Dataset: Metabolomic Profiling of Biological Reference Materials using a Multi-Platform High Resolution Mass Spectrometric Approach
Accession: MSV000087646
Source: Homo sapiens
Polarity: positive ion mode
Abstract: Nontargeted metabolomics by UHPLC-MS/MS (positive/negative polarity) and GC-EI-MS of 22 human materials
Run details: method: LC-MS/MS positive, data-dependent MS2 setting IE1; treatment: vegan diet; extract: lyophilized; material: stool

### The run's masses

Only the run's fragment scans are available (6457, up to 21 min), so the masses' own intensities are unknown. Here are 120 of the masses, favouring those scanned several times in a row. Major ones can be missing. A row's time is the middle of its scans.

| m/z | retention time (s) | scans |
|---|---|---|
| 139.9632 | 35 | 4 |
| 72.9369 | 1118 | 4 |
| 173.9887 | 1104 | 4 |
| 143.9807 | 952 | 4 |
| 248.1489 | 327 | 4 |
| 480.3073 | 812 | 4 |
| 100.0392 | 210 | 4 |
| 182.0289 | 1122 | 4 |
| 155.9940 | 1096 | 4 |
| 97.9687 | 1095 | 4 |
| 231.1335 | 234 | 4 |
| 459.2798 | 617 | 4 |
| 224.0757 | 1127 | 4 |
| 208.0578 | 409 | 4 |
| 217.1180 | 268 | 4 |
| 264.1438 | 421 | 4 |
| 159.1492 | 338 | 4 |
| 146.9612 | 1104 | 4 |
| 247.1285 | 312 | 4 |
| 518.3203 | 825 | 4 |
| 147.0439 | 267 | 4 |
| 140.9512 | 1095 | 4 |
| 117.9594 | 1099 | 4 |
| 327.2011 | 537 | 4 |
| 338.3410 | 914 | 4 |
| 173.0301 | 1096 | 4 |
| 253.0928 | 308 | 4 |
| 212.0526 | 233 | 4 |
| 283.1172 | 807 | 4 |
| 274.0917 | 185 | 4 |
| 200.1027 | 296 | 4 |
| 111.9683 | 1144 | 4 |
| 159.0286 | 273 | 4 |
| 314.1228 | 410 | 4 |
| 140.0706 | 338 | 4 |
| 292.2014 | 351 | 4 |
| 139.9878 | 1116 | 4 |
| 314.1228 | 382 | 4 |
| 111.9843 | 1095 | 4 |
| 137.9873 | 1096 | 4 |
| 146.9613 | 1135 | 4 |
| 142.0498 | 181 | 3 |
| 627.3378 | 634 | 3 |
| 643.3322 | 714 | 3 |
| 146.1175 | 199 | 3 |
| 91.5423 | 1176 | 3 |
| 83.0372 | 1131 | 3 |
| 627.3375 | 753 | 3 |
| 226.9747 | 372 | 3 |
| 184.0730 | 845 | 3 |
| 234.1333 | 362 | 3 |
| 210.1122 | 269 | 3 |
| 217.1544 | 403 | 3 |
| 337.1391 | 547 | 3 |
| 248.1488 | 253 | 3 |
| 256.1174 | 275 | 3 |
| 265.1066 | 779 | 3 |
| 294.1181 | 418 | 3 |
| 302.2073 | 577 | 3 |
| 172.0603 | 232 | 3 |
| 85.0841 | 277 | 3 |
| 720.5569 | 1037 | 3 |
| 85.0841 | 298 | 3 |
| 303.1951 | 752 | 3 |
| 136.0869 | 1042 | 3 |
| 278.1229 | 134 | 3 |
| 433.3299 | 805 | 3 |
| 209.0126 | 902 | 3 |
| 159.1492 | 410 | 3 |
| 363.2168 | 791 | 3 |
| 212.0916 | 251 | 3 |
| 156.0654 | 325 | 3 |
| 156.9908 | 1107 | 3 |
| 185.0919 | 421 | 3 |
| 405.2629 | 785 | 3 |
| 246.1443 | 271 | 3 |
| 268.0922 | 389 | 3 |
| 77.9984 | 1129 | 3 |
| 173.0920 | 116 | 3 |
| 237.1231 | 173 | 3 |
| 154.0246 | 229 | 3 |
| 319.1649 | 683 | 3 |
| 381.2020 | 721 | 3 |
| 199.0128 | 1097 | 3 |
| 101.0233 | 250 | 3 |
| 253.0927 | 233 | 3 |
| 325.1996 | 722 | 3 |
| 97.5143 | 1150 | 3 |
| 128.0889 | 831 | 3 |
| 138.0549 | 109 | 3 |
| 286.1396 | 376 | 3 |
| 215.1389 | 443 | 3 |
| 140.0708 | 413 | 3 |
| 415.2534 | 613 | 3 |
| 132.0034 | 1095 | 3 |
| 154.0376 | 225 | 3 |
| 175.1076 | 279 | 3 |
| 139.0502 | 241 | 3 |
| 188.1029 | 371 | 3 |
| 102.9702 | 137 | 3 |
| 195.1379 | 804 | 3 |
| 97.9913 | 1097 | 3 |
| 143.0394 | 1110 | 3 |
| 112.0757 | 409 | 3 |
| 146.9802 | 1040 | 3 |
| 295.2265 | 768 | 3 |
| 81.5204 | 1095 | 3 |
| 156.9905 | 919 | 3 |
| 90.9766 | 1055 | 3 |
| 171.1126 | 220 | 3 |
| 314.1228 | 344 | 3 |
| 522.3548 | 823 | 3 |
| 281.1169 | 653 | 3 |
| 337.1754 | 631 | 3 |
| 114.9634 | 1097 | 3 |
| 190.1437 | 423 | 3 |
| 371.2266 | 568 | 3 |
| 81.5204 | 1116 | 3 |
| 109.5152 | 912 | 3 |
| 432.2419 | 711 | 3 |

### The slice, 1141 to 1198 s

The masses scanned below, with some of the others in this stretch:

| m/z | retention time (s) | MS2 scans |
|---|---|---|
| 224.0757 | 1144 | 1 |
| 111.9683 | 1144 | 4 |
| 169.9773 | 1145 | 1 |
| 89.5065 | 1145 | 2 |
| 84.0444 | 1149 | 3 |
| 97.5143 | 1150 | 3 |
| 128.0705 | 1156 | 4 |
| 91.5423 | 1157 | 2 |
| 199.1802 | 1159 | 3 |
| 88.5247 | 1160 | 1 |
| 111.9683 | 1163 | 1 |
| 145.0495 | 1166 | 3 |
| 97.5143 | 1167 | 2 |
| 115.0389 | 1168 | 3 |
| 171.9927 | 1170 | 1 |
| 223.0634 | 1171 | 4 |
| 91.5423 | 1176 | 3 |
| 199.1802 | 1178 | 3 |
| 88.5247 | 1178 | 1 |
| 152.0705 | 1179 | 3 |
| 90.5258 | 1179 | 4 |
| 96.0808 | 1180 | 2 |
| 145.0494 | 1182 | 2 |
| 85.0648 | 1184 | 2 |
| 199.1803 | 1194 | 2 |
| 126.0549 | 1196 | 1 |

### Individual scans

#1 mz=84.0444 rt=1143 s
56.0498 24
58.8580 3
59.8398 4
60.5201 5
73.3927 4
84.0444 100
Likely formula C4H5NO ([M+H]+, ion C4H6NO+). A better scan would help confirm this. Estimated probability 0.86.
Peak assignments:
  84.0444 precursor
  56.0498 C3H6N+ (CO lost)
Possible structures for C4H5NO [M+H]+ (probability):
  allyl isocyanate, C=CCN=C=O (7%)
  3-methylideneazetidin-2-one, C=C1CNC1=O (3%)
  something else (90%)

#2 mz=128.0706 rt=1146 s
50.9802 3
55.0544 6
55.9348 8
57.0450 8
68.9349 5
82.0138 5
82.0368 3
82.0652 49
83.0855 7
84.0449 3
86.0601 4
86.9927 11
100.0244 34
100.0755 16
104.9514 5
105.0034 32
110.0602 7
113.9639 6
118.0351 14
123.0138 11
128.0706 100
Composition C6H10NO2+; not identified further.

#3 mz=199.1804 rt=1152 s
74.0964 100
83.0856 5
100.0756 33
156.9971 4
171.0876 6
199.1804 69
Likely formula C11H22N2O ([M+H]+, ion C11H23N2O+). Estimated probability 0.98.
Peak assignments:
  199.1804 precursor
  100.0756 C5H10NO+ (C6H13N lost)
  83.0856 C6H11+
  74.0964 C4H12N+
Possible structures for C11H22N2O [M+H]+ (probability):
  3-cyclohexyl-1,1-diethylurea, CCN(CC)C(=O)NC1CCCCC1 (18%)
  3-(cyclopentylmethyl)-1,1-diethylurea, CCN(CC)C(=O)NCC1CCCC1 (4%)
  something else (78%)

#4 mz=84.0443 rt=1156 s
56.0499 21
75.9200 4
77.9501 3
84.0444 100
Likely formula C4H5NO ([M+H]+, ion C4H6NO+). Estimated probability 0.90.
Peak assignments:
  84.0444 precursor
  56.0499 C3H6N+ (CO lost)
Possible structures for C4H5NO [M+H]+ (probability):
  3-methylideneazetidin-2-one, C=C1CNC1=O (7%)
  allyl isocyanate, C=CCN=C=O (4%)
  3-ethenylaziridin-2-one, C=CC1NC1=O (3%)
  something else (86%)

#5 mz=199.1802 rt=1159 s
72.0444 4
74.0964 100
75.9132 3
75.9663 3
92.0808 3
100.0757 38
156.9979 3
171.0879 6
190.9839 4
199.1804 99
Likely formula C11H22N2O ([M+H]+, ion C11H23N2O+). Estimated probability 0.98.
Peak assignments:
  199.1804 precursor
  100.0757 C5H10NO+ (C6H13N lost)
  74.0964 C4H12N+
Possible structures for C11H22N2O [M+H]+ (probability):
  3-cyclohexyl-1,1-diethylurea, CCN(CC)C(=O)NC1CCCCC1 (18%)
  3-(cyclopentylmethyl)-1,1-diethylurea, CCN(CC)C(=O)NCC1CCCC1 (4%)
  something else (78%)

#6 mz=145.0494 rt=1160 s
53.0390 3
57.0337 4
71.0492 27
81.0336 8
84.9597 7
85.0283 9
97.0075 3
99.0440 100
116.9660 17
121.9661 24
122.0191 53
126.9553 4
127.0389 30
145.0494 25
Composition C6H9O4+; not identified further. Estimated probability 1.00.
Peak assignments:
  145.0494 precursor
  127.0389 C6H7O3+ (H2O lost)
  99.0440 C5H7O2+ (CH2O2 lost)
  85.0283 C4H5O2+ (C2H4O2 lost)
  81.0336 C5H5O+ (CH2O2 + H2O lost)
  71.0492 C4H7O+ (C2H2O3 lost)
  57.0337 C3H5O+ (C3H4O3 lost)

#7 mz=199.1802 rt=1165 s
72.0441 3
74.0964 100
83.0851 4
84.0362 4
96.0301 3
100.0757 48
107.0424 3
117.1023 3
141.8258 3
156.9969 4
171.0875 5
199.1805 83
Likely formula C11H22N2O ([M+H]+, ion C11H23N2O+). Estimated probability 0.94.
Peak assignments:
  199.1805 precursor
  100.0757 C5H10NO+ (C6H13N lost)
  74.0964 C4H12N+
Possible structures for C11H22N2O [M+H]+ (probability):
  3-cyclohexyl-1,1-diethylurea, CCN(CC)C(=O)NC1CCCCC1 (20%)
  something else (80%)

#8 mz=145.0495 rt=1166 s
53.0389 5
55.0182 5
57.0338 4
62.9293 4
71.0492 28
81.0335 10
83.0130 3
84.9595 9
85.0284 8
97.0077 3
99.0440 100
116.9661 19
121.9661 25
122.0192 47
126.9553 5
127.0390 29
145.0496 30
Composition C6H9O4+; not identified further. Estimated probability 1.00.
Peak assignments:
  145.0496 precursor
  127.0390 C6H7O3+ (H2O lost)
  99.0440 C5H7O2+ (CH2O2 lost)
  85.0284 C4H5O2+ (C2H4O2 lost)
  81.0335 C5H5O+ (CH2O2 + H2O lost)
  71.0492 C4H7O+ (C2H2O3 lost)
  55.0182 C3H3O+ (C3H6O3 lost)
  53.0389 C4H5+ (C2H4O4 lost)

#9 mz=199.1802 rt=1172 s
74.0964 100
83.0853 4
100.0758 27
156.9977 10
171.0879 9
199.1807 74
Likely formula C11H22N2O ([M+H]+, ion C11H23N2O+). Estimated probability 0.98.
Peak assignments:
  199.1807 precursor
  100.0758 C5H10NO+ (C6H13N lost)
  83.0853 C6H11+
  74.0964 C4H12N+
Possible structures for C11H22N2O [M+H]+ (probability):
  3-cyclohexyl-1,1-diethylurea, CCN(CC)C(=O)NC1CCCCC1 (18%)
  3-(cyclopentylmethyl)-1,1-diethylurea, CCN(CC)C(=O)NCC1CCCC1 (4%)
  something else (78%)

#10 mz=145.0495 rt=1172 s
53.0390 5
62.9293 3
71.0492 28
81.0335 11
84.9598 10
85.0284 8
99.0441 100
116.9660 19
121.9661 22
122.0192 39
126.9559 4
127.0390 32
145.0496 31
Composition C6H9O4+; not identified further. Estimated probability 1.00.
Peak assignments:
  145.0496 precursor
  127.0390 C6H7O3+ (H2O lost)
  99.0441 C5H7O2+ (CH2O2 lost)
  85.0284 C4H5O2+ (C2H4O2 lost)
  81.0335 C5H5O+ (CH2O2 + H2O lost)
  71.0492 C4H7O+ (C2H2O3 lost)
  53.0390 C4H5+ (C2H4O4 lost)

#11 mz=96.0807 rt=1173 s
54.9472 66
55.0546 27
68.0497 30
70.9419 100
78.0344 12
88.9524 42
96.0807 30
Best ion formula, uncertain: C6H10N+.

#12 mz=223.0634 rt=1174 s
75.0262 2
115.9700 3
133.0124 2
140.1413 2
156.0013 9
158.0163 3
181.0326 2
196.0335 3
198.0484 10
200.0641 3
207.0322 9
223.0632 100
Likely siloxane background ion. A better scan would help confirm this. Estimated probability 0.93.

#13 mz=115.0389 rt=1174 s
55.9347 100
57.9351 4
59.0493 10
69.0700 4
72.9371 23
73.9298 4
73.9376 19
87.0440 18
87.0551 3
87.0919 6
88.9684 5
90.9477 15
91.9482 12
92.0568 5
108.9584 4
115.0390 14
Composition C5H7O3+; not identified further. Possibly formed in the source. Much of the strong signal is not assigned to this ion.

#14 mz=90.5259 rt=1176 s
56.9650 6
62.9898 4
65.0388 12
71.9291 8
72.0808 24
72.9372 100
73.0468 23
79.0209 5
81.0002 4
Unassigned.

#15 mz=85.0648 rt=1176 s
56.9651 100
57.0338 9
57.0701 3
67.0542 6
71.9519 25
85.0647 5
Likely formula C5H8O ([M+H]+, ion C5H9O+). Much of the strong signal is not assigned to this ion.

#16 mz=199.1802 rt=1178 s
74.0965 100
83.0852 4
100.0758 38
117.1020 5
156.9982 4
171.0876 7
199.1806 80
Likely formula C11H22N2O ([M+H]+, ion C11H23N2O+). Estimated probability 0.98.
Peak assignments:
  199.1806 precursor
  117.1020 C5H13N2O+ (C6H10 lost)
  100.0758 C5H10NO+ (C6H13N lost)
  74.0965 C4H12N+
Possible structures for C11H22N2O [M+H]+ (probability):
  3-cyclohexyl-1,1-diethylurea, CCN(CC)C(=O)NC1CCCCC1 (18%)
  3-(cyclopentylmethyl)-1,1-diethylurea, CCN(CC)C(=O)NCC1CCCC1 (4%)
  something else (78%)

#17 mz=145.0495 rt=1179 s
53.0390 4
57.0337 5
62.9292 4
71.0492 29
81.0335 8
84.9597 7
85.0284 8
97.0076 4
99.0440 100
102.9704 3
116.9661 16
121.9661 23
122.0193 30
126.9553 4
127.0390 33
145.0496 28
Composition C6H9O4+; not identified further. Estimated probability 1.00.
Peak assignments:
  145.0496 precursor
  127.0390 C6H7O3+ (H2O lost)
  99.0440 C5H7O2+ (CH2O2 lost)
  85.0284 C4H5O2+ (C2H4O2 lost)
  81.0335 C5H5O+ (CH2O2 + H2O lost)
  71.0492 C4H7O+ (C2H2O3 lost)
  57.0337 C3H5O+ (C3H4O3 lost)
  53.0390 C4H5+ (C2H4O4 lost)

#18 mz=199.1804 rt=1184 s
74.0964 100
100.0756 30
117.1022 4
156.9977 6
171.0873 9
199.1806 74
Likely formula C11H22N2O ([M+H]+, ion C11H23N2O+). Estimated probability 0.98. Class: Organic carbonic acids and derivatives.
Peak assignments:
  199.1806 precursor
  117.1022 C5H13N2O+ (C6H10 lost)
  100.0756 C5H10NO+ (C6H13N lost)
  74.0964 C4H12N+
Possible structures for C11H22N2O [M+H]+ (probability):
  3-cyclohexyl-1,1-diethylurea, CCN(CC)C(=O)NC1CCCCC1 (18%)
  3-(cyclopentylmethyl)-1,1-diethylurea, CCN(CC)C(=O)NCC1CCCC1 (4%)
  something else (78%)

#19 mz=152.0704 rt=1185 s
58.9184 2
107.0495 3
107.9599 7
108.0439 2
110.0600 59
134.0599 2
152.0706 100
Composition C8H10NO2+; not identified further. Estimated probability 1.00.
Peak assignments:
  152.0706 precursor
  110.0600 C6H8NO+ (C2H2O lost)
  107.0495 C7H7O+ (CH3NO lost)

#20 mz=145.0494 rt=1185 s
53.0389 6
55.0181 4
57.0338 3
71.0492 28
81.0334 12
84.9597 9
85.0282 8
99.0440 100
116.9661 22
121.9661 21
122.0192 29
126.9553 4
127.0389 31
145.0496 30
Composition C6H9O4+; not identified further. Estimated probability 1.00.
Peak assignments:
  145.0496 precursor
  127.0389 C6H7O3+ (H2O lost)
  99.0440 C5H7O2+ (CH2O2 lost)
  85.0282 C4H5O2+ (C2H4O2 lost)
  81.0334 C5H5O+ (CH2O2 + H2O lost)
  71.0492 C4H7O+ (C2H2O3 lost)
  55.0181 C3H3O+ (C3H6O3 lost)
  53.0389 C4H5+ (C2H4O4 lost)

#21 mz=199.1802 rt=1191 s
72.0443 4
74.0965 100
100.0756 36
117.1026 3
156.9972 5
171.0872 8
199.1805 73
Likely formula C11H22N2O ([M+H]+, ion C11H23N2O+). Estimated probability 0.98.
Peak assignments:
  199.1805 precursor
  100.0756 C5H10NO+ (C6H13N lost)
  74.0965 C4H12N+
  72.0443 C3H6NO+
Possible structures for C11H22N2O [M+H]+ (probability):
  3-cyclohexyl-1,1-diethylurea, CCN(CC)C(=O)NC1CCCCC1 (18%)
  3-(cyclopentylmethyl)-1,1-diethylurea, CCN(CC)C(=O)NCC1CCCC1 (4%)
  something else (78%)

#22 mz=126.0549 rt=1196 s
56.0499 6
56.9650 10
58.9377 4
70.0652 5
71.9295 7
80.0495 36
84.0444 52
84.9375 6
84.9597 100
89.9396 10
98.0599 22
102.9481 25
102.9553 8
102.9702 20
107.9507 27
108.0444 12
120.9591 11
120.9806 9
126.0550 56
Composition C6H8NO2+; not identified further.

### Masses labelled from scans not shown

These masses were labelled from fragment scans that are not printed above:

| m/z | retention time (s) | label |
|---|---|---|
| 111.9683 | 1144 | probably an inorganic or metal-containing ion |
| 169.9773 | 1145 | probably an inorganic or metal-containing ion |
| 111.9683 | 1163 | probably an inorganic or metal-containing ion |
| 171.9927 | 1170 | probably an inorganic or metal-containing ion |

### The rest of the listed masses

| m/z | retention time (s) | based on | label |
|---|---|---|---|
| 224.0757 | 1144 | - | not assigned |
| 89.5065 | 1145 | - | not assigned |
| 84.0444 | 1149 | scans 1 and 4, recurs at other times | probably C4H5NO [M+H]+ (perhaps background, or a peak's tail) |
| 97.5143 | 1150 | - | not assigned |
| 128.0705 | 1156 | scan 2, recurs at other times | probably C6H10NO2+ (perhaps background, or a peak's tail) |
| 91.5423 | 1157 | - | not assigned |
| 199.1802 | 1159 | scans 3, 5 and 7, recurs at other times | probably C11H22N2O [M+H]+ (perhaps background, or a peak's tail) |
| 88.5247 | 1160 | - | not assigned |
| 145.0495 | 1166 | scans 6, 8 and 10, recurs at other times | C6H9O4+ (perhaps background, or a peak's tail) |
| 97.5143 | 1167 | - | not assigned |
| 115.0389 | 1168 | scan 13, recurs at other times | probably C5H7O3+ (the spectrum may be mixed) (perhaps background, or a peak's tail) |
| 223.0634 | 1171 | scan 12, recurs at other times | probably a siloxane background ion (perhaps background, or a peak's tail) |
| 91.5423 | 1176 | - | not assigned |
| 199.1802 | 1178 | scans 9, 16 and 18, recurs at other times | probably C11H22N2O [M+H]+ (perhaps background, or a peak's tail) |
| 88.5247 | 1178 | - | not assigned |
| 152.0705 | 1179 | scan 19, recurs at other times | C8H10NO2+ (perhaps background, or a peak's tail) |
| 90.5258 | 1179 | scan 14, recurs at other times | not assigned (perhaps background, or a peak's tail) |
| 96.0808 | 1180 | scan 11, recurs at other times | tentatively C6H10N+ (perhaps background, or a peak's tail) |
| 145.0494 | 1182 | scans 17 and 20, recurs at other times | C6H9O4+ (perhaps background, or a peak's tail) |
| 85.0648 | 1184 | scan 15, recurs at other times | probably C5H8O [M+H]+ (the spectrum may be mixed) (perhaps background, or a peak's tail) |
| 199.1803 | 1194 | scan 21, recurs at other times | probably C11H22N2O [M+H]+ (perhaps background, or a peak's tail) |
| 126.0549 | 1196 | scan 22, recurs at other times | probably C6H8NO2+ (perhaps background, or a peak's tail) |